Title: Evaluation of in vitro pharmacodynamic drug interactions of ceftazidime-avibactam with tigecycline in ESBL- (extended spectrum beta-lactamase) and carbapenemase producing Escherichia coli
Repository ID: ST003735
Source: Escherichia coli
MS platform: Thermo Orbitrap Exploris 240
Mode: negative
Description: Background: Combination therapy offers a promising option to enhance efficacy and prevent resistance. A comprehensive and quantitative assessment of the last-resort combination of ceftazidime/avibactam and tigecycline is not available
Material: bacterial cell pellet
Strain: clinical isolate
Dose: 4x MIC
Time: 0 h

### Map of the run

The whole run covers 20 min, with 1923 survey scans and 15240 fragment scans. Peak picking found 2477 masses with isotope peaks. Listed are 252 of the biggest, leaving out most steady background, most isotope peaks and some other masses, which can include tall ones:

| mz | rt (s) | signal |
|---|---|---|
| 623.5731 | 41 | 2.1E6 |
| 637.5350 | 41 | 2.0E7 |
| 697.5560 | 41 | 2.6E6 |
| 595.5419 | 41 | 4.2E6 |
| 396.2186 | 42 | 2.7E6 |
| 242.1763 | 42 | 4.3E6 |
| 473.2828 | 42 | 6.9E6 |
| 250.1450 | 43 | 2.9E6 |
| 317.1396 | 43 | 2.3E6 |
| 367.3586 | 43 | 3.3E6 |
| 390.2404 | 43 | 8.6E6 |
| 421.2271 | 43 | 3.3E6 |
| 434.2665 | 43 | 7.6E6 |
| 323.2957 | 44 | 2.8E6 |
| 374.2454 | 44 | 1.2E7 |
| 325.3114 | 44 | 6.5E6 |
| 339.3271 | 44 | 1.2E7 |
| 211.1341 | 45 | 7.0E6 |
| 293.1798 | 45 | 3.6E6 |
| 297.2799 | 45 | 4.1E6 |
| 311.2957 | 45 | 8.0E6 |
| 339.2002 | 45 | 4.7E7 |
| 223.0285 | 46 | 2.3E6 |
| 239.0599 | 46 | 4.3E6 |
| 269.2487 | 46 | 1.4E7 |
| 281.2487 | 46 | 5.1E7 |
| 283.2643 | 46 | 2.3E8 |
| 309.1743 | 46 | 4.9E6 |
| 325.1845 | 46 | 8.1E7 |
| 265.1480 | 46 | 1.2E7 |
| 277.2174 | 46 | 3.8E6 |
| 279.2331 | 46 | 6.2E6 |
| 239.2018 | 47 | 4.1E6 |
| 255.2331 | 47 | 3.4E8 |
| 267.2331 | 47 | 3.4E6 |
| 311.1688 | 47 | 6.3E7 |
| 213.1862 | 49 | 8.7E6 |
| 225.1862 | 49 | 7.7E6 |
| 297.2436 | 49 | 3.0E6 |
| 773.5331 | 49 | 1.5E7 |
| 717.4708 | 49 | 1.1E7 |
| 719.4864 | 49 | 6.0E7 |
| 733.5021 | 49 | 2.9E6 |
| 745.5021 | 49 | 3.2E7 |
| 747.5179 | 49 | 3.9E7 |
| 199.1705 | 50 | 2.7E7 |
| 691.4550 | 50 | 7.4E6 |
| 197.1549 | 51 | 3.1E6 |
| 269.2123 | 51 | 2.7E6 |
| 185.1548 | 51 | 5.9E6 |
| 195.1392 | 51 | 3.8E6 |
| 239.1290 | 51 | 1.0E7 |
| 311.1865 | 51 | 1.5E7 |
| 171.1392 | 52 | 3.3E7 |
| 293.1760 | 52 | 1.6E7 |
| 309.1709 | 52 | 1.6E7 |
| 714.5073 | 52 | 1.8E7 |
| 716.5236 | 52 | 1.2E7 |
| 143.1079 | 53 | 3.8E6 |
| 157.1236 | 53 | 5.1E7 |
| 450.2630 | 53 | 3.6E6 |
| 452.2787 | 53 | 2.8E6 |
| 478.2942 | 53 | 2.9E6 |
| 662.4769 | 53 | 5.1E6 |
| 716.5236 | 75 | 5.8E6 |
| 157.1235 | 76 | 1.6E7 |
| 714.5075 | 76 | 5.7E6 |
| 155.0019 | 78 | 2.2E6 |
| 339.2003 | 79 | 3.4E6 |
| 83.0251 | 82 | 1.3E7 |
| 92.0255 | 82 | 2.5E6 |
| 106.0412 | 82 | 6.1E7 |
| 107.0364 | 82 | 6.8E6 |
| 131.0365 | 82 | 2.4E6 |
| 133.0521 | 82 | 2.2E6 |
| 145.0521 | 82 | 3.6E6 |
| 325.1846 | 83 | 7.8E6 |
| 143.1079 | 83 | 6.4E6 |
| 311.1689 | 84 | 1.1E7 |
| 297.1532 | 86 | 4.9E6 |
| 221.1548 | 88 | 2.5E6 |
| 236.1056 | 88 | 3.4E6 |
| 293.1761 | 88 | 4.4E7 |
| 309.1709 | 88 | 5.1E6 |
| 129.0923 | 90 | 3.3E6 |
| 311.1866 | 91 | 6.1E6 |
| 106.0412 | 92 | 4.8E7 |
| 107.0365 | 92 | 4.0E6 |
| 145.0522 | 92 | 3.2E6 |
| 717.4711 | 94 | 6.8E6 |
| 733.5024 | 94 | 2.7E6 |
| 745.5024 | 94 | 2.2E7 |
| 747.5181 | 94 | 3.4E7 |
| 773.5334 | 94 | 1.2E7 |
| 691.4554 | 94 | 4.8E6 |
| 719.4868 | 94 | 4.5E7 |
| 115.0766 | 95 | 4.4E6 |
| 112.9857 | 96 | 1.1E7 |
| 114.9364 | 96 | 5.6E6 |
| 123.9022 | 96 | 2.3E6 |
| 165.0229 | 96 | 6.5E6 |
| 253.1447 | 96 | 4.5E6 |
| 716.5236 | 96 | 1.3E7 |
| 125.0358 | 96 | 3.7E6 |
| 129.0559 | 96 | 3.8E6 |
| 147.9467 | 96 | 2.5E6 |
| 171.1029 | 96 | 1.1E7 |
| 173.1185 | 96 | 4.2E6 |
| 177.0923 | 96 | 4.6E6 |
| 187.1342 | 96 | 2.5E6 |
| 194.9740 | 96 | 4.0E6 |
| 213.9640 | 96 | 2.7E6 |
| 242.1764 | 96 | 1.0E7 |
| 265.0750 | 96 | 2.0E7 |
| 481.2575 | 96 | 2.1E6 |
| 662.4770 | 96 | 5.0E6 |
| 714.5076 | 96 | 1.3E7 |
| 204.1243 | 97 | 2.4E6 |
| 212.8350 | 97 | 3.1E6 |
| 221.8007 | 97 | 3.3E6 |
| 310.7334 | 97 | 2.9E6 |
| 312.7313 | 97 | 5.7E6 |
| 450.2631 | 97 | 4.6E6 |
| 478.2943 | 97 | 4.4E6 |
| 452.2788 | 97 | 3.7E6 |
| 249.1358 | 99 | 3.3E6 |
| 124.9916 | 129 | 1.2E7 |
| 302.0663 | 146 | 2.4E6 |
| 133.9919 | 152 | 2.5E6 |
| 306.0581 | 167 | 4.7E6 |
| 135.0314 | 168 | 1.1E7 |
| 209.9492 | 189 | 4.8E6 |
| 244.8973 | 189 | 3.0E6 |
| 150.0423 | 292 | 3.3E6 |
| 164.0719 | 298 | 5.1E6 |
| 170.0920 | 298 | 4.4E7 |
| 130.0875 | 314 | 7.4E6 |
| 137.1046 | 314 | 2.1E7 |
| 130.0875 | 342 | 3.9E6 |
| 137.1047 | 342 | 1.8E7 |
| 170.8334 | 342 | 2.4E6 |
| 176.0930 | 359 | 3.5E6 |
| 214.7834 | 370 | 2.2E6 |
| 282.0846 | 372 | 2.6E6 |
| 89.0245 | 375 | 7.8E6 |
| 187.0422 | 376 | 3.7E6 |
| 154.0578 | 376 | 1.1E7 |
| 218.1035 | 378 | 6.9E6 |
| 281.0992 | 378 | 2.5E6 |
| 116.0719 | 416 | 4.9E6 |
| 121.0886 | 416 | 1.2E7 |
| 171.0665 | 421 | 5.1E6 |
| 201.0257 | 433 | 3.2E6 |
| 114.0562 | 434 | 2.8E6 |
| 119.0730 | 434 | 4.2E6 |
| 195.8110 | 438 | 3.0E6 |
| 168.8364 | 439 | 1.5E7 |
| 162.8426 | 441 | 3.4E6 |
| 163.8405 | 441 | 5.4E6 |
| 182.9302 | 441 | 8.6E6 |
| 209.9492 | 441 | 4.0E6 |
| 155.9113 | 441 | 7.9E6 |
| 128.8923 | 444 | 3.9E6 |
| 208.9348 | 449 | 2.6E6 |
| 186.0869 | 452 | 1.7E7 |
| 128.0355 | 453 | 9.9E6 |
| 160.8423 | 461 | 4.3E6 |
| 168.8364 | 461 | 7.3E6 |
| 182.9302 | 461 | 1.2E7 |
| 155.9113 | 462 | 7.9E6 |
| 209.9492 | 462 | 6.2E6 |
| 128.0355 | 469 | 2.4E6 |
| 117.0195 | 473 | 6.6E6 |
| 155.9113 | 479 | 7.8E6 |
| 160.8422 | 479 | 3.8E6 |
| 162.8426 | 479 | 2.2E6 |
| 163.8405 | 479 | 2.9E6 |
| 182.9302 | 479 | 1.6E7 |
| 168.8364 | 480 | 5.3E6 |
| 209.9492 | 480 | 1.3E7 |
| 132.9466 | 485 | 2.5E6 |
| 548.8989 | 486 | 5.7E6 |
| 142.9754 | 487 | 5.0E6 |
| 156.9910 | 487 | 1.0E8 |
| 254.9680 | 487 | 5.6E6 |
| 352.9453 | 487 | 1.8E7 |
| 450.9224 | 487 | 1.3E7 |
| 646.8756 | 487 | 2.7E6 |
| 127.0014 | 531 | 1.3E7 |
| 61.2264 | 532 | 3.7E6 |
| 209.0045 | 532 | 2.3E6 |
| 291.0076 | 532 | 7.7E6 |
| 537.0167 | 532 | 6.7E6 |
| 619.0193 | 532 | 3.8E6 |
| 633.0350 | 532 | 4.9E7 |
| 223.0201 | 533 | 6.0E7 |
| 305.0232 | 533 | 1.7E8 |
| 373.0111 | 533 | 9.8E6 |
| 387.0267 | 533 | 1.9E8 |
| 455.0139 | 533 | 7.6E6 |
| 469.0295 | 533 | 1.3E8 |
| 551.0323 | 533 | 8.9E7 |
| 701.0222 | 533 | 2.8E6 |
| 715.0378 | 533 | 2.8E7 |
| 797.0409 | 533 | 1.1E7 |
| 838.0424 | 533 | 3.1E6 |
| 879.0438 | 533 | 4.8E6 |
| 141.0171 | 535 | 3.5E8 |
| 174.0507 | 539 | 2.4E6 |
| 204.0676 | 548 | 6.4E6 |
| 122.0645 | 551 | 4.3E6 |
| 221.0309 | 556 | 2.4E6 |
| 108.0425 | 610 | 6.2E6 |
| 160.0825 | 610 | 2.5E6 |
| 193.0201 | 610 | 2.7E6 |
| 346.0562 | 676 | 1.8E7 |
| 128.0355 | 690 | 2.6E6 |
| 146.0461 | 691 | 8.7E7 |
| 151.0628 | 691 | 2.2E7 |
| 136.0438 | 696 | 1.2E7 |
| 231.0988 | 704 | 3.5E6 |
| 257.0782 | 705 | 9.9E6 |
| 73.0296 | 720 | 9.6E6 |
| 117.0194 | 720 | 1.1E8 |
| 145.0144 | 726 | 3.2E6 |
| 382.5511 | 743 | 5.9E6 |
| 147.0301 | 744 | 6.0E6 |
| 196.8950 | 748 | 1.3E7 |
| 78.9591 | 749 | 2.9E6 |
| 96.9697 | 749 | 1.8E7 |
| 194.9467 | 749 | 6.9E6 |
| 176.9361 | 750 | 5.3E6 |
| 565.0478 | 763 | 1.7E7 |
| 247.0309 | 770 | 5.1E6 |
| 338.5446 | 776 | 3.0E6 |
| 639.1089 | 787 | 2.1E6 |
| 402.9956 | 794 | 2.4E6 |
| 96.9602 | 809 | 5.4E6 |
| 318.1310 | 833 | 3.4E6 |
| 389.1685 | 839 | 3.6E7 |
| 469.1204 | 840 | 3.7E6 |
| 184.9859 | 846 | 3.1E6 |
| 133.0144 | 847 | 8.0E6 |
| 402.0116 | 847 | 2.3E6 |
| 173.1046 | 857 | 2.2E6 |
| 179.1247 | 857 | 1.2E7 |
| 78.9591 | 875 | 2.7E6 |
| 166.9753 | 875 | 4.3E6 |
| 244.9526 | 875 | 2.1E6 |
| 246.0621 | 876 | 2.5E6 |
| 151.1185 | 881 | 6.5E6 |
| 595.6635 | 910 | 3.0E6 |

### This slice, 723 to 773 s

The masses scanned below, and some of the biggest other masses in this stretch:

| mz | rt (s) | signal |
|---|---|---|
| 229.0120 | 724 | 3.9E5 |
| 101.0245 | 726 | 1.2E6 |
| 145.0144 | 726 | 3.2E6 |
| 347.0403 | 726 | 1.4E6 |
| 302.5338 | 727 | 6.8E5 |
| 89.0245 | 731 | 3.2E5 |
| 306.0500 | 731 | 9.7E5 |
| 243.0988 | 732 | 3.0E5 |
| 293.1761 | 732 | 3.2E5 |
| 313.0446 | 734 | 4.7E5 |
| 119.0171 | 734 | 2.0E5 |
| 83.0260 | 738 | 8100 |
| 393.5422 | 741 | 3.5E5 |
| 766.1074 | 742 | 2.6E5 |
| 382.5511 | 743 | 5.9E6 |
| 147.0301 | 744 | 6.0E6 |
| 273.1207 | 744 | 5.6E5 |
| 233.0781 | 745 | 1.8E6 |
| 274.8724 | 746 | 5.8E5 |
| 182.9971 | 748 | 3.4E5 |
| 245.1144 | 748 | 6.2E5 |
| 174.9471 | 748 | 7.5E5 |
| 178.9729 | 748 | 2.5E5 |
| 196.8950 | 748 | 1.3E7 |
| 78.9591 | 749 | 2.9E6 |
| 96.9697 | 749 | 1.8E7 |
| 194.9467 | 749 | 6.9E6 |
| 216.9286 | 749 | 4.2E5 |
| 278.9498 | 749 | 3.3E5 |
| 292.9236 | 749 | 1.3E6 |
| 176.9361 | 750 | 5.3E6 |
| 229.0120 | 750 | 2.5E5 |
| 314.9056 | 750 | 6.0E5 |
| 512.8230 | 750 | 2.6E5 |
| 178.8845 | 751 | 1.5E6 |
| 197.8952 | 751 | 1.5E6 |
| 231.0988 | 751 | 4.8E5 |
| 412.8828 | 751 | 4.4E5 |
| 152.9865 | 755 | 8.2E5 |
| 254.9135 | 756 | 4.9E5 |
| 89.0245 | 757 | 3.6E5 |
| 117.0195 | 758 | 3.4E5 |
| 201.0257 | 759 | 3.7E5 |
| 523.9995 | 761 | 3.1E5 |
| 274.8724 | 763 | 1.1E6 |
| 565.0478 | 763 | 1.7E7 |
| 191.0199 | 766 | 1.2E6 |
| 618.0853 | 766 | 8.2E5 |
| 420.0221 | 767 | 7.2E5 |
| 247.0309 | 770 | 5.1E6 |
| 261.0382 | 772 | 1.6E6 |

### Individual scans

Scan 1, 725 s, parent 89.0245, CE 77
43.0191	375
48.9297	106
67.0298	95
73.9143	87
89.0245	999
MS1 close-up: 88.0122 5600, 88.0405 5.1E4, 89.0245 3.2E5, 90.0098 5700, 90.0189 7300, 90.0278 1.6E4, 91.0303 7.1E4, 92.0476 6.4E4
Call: The ion is C3H5O3-. Possibly formed in the source. Confidence 1.00.
Annotated peaks:
  89.0245 precursor
  43.0191 C2H3O- (CH2O2 lost)

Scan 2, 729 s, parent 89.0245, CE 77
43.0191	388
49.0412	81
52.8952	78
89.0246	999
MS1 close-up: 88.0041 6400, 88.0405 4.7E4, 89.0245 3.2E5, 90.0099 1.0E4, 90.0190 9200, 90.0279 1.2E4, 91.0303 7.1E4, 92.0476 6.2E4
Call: The ion is C3H5O3-. Possibly formed in the source. Confidence 1.00.
Annotated peaks:
  89.0246 precursor
  43.0191 C2H3O- (CH2O2 lost)

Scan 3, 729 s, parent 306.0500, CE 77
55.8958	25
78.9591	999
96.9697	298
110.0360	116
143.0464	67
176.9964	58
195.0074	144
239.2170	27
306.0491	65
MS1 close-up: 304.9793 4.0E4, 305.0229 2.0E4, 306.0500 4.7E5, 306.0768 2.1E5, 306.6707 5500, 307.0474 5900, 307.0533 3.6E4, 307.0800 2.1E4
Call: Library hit: 2'-deoxycytidine 5'-monophosphate; C9H14N3O7P; [M-H]-; Nc1ccn(C2CC(O)C(COP(=O)(O)O)O2)c(=O)n1. Compound class: Nucleosides, nucleotides, and analogues / Pyrimidine nucleotides.
Annotated peaks:
  306.0491 precursor
  195.0074 C5H8O6P- (*C1CC(O)C(COP(=O)(O)O)O1)
  176.9964 C5H6O5P-
  110.0360 C4H4N3O- (*n1ccc(N)nc1=O)
  96.9697 H2O4P- dihydrogen phosphate
  78.9591 O3P- metaphosphate

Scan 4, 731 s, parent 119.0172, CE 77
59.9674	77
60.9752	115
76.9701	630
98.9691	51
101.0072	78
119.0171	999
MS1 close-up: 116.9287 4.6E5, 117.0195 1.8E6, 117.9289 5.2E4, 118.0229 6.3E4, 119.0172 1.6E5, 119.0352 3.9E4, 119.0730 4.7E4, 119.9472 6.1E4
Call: Ion formula probably C4H7O2S-. Confidence 0.51. Class: Sulfonyls.
Annotated peaks:
  119.0171 precursor
  101.0072 C4H5OS- (H2O lost)
  76.9701 CHO2S- (C3H6 lost)
  60.9752 CHOS- (C3H6O lost)

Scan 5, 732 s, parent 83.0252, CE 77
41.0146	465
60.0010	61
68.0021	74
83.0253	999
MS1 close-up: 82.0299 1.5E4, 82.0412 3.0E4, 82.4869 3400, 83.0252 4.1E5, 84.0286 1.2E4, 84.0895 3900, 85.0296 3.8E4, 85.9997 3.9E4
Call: Ion C3H3N2O-, likely [M-H]- of C3H4N2O; structure open. Confidence 0.96.
Possible structures for C3H4N2O [M-H]- (probability):
  N-cyanoacetamide, CC(=O)NC#N, p=0.43
  something else, p=0.57
Annotated peaks:
  83.0253 precursor
  68.0021 C2N2O-•

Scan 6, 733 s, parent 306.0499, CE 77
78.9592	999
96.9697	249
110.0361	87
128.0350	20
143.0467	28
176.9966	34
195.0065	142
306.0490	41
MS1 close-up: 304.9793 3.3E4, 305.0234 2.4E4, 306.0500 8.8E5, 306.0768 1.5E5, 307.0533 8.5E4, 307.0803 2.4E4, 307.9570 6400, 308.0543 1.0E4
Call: C9H14N3O7P, seen as [M-H]-. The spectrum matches 2'-deoxycytidine 5'-monophosphate, Nc1ccn(C2CC(O)C(COP(=O)(O)O)O2)c(=O)n1 (MSI level 2).
Annotated peaks:
  306.0490 precursor
  195.0065 C5H8O6P- (*C1CC(O)C(COP(=O)(O)O)O1)
  176.9966 C5H6O5P-
  110.0361 C4H4N3O- (*n1ccc(N)nc1=O)
  96.9697 H2O4P- dihydrogen phosphate
  78.9592 O3P- metaphosphate

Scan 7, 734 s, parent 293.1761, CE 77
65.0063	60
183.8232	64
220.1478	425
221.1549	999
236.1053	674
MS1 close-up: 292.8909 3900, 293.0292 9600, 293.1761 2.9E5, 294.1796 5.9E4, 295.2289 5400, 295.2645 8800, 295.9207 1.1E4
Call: The ion is C17H25O4-. Confidence 1.00.
Annotated peaks:
  236.1053 C13H16O4-•
  221.1549 C14H21O2- (C3H4O2 lost)
  220.1478 C14H20O2-•

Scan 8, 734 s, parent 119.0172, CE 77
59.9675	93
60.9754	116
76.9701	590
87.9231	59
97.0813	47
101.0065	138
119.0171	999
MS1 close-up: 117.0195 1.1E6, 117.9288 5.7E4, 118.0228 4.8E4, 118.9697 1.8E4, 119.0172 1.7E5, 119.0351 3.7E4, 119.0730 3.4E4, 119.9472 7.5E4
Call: Ion formula probably C4H7O2S-. Confidence 0.51. Class: Sulfonyls.
Annotated peaks:
  119.0171 precursor
  101.0065 C4H5OS- (H2O lost)
  76.9701 CHO2S- (C3H6 lost)
  60.9754 CHOS- (C3H6O lost)

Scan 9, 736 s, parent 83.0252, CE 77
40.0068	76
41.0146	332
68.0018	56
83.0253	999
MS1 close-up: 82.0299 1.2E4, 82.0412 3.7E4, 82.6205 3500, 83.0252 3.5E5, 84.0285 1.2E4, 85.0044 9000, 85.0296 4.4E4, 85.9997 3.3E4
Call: Ion C3H3N2O-, likely [M-H]- of C3H4N2O; structure open. Confidence 0.99.
Possible structures for C3H4N2O [M-H]- (probability):
  N-cyanoacetamide, CC(=O)NC#N, p=0.43
  something else, p=0.57
Annotated peaks:
  83.0253 precursor
  68.0018 C2N2O-•

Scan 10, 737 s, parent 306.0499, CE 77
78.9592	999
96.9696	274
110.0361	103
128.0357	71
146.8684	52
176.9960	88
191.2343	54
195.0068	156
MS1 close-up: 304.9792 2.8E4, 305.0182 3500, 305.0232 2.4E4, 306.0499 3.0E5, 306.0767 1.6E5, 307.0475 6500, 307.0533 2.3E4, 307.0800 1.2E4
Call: 2'-deoxycytidine 5'-monophosphate, C9H14N3O7P, [M-H]-, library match (level 2). SMILES OP(=O)(O)OCC1OC(n2ccc(N)nc2=O)CC1O.
Annotated peaks:
  195.0068 C5H8O6P- (*C1CC(O)C(COP(=O)(O)O)O1)
  176.9960 C5H6O5P-
  110.0361 C4H4N3O- (*n1ccc(N)nc1=O)
  96.9696 H2O4P- dihydrogen phosphate
  78.9592 O3P- metaphosphate

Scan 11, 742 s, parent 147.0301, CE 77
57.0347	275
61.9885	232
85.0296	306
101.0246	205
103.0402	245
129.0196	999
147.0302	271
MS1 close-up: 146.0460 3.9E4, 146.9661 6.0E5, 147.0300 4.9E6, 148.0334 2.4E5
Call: Putatively 2-Hydroxyglutaric acid (C5H8O5, [M-H]-): O=C(O)CCC(O)C(=O)O Alternative with the same formula: 3-Hydroxyglutaric acid (O=C(O)CC(O)CC(=O)O).
Annotated peaks:
  147.0302 precursor
  129.0196 C5H5O4- (H2O lost)
  103.0402 C4H7O3- (CO2 lost)
  101.0246 C4H5O3- (CH2O2 lost)
  85.0296 C4H5O2- (CH2O3 lost)
  57.0347 C3H5O- (C2H2O4 lost)

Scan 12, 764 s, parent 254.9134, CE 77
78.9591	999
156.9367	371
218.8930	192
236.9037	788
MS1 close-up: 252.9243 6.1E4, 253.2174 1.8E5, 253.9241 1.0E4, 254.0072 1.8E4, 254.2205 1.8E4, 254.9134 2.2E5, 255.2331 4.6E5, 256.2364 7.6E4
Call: Reads as inorganic or metal-containing ion. Confidence 0.80. The spectrum may be mixed.

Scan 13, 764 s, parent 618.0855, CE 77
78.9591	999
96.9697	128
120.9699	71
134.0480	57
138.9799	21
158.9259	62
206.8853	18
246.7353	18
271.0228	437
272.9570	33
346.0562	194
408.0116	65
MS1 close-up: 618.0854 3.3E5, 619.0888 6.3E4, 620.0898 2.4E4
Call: [M-H]- of C17H27N5O16P2; probably ADP-glycero-manno-heptose, Nc1ncnc2c1ncn2C1OC(COP(=O)(O)OP(=O)(O)OC2OC(C(O)CO)C(O)C(O)C2O)C(O)C1O or a near isomer. Confidence 0.78. Class: Purine nucleotides.
Annotated peaks:
  271.0228 C7H12O9P-
  134.0480 C5H4N5-
  120.9699 C2H2O4P-
  96.9697 H2O4P-
  78.9591 O3P-

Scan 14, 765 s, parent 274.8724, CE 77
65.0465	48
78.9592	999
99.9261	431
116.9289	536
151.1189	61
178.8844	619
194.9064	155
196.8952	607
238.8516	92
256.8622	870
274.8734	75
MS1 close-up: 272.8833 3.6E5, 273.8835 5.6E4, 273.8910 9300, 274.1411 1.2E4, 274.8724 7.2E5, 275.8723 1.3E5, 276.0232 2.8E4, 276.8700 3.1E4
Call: Reads as inorganic or metal-containing ion. Confidence 0.80.

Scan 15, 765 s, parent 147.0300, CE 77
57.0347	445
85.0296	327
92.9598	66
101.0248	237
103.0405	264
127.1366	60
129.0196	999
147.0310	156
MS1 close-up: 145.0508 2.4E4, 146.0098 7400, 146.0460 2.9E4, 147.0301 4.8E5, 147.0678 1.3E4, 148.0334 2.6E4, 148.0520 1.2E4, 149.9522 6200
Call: [M-H]- of 2-Hydroxyglutaric acid (C5H8O5); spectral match. O=C(O)CCC(O)C(=O)O The isomer 3-Hydroxyglutaric acid (O=C(O)CC(O)CC(=O)O) fits about as well. Class: Organic acids and derivatives > Hydroxy acids and derivatives.
Annotated peaks:
  147.0310 precursor
  129.0196 C5H5O4- (H2O lost)
  103.0405 C4H7O3- (CO2 lost)
  101.0248 C4H5O3- (CH2O2 lost)
  85.0296 C4H5O2- (CH2O3 lost)
  57.0347 C3H5O- (C2H2O4 lost)

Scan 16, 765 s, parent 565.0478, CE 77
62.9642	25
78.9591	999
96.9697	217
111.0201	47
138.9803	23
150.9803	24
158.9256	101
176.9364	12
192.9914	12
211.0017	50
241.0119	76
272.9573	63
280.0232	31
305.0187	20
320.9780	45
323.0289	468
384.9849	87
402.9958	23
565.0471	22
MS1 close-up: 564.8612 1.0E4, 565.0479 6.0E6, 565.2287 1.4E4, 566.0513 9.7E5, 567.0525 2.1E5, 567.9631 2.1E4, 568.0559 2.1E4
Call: [M-H]- of Uridine diphosphate glucose (C15H24N2O17P2); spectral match. O=c1ccn(C2OC(COP(=O)(O)OP(=O)(O)OC3OC(CO)C(O)C(O)C3O)C(O)C2O)c(=O)[nH]1 A positional isomer or stereoisomer could give the same spectrum. Compound class: Nucleosides, nucleotides, and analogues > Pyrimidine nucleotides.
Annotated peaks:
  565.0471 precursor
  402.9958 C9H13N2O12P2-
  384.9849 C9H11N2O11P2-
  323.0289 C9H12N2O9P-
  320.9780 C6H11O11P2-
  305.0187 C9H10N2O8P-
  280.0232 C8H11NO8P-
  272.9573 C5H7O9P2-
  241.0119 C6H10O8P-
  211.0017 C5H8O7P-
  192.9914 C5H6O6P-
  150.9803 C3H4O5P-
  138.9803 C2H4O5P-
  111.0201 C4H3N2O2-
  96.9697 H2O4P-
  78.9591 O3P-

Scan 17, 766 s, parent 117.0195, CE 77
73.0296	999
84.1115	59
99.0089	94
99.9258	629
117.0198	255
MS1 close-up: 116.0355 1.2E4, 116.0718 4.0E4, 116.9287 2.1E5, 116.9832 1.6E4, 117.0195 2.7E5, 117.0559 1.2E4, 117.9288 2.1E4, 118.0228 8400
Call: The ion is C4H5O4-. Confidence 1.00.
Annotated peaks:
  117.0198 precursor
  99.0089 C4H3O3- (H2O lost)
  73.0296 C3H5O2- (CO2 lost)

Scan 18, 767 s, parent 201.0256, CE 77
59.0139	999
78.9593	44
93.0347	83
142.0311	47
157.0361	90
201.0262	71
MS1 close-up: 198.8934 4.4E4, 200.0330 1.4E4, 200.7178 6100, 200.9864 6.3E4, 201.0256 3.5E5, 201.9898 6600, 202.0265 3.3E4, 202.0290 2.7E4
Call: No confident match or formula.

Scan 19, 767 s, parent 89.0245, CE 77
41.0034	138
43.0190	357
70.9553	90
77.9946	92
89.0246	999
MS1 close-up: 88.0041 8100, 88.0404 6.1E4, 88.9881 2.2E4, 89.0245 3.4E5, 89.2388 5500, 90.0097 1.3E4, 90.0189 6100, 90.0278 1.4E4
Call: The ion is C3H5O3-. Confidence 1.00.
Annotated peaks:
  89.0246 precursor
  43.0190 C2H3O- (CH2O2 lost)
  41.0034 C2HO- (CH4O2 lost)

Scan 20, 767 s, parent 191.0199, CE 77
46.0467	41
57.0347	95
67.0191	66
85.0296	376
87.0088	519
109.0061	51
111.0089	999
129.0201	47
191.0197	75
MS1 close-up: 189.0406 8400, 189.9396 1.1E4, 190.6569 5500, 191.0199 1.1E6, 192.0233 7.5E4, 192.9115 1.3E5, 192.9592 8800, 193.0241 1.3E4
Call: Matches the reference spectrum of Citric acid. Formula C6H8O7, ion [M-H]-, structure O=C(O)CC(O)(CC(=O)O)C(=O)O.
Annotated peaks:
  191.0197 precursor
  129.0201 C5H5O4- (CH2O3 lost)
  111.0089 C5H3O3- (CH4O4 lost)
  87.0088 C3H3O3-
  85.0296 C4H5O2-
  67.0191 C4H3O-
  57.0347 C3H5O-

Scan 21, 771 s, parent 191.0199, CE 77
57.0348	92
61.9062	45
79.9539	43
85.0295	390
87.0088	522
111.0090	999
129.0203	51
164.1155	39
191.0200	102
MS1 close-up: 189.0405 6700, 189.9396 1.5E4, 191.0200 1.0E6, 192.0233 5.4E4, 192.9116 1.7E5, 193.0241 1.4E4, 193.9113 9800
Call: Level 2: Citric acid | C6H8O7 | [M-H]- | O=C(O)CC(O)(CC(=O)O)C(=O)O Stereochemistry is not determined. Belongs to Organic acids and derivatives / Carboxylic acids and derivatives.
Annotated peaks:
  191.0200 precursor
  129.0203 C5H5O4- (CH2O3 lost)
  111.0090 C5H3O3- (CH4O4 lost)
  87.0088 C3H3O3-
  85.0295 C4H5O2-
  57.0348 C3H5O-

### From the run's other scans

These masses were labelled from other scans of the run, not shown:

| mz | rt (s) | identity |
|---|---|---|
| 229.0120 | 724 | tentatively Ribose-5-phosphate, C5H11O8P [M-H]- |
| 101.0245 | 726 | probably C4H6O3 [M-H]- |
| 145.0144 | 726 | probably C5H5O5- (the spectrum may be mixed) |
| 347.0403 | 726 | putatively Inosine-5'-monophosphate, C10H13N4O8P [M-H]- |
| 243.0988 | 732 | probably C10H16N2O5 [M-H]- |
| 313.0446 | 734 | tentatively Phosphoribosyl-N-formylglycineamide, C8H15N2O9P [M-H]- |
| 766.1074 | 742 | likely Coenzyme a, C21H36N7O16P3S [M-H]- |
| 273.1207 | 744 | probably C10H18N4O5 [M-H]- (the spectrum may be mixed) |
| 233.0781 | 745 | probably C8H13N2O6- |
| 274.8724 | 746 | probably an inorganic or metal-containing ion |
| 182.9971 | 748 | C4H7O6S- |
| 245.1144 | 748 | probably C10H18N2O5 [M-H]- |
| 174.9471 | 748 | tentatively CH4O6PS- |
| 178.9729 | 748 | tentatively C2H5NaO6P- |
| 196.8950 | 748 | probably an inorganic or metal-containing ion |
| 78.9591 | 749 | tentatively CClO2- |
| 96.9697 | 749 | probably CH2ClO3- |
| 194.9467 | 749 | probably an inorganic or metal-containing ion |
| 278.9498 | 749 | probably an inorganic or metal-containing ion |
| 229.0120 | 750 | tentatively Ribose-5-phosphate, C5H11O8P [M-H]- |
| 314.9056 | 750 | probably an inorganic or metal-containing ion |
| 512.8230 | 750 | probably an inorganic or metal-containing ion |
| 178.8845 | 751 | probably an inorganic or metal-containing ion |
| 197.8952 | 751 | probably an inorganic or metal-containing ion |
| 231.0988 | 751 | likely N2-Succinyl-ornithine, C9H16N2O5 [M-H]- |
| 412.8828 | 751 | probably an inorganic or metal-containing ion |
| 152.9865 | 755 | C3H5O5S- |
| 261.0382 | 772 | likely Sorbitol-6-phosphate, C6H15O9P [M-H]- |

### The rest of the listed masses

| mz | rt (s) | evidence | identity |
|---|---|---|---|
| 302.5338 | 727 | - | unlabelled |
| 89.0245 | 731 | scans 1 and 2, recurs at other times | C3H5O3- (perhaps background, or a peak's tail) |
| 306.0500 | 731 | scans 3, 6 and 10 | putatively 2'-deoxycytidine 5'-monophosphate, C9H14N3O7P [M-H]- |
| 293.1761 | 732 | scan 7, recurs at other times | C17H25O4- (perhaps background, or a peak's tail) |
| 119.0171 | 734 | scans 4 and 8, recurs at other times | tentatively C4H7O2S- (perhaps background, or a peak's tail) |
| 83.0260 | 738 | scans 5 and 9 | probably C3H4N2O [M-H]- |
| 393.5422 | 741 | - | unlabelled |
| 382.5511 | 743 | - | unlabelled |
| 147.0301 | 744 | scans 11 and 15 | putatively 2-Hydroxyglutaric acid or an isomer, C5H8O5 [M-H]- |
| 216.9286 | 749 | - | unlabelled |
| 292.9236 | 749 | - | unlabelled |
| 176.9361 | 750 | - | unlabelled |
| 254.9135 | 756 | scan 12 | probably an inorganic or metal-containing ion |
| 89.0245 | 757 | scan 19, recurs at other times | C3H5O3- (perhaps background, or a peak's tail) |
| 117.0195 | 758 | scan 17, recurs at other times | C4H5O4- (perhaps background, or a peak's tail) |
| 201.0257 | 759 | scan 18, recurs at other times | unlabelled (perhaps background, or a peak's tail) |
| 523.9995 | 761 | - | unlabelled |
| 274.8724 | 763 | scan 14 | probably an inorganic or metal-containing ion |
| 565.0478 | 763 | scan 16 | putatively Uridine diphosphate glucose or an isomer, C15H24N2O17P2 [M-H]- |
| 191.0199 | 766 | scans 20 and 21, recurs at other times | putatively Citric acid, C6H8O7 [M-H]- (perhaps background, or a peak's tail) |
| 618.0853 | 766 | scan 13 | likely ADP-glycero-manno-heptose or an isomer, C17H27N5O16P2 [M-H]- |
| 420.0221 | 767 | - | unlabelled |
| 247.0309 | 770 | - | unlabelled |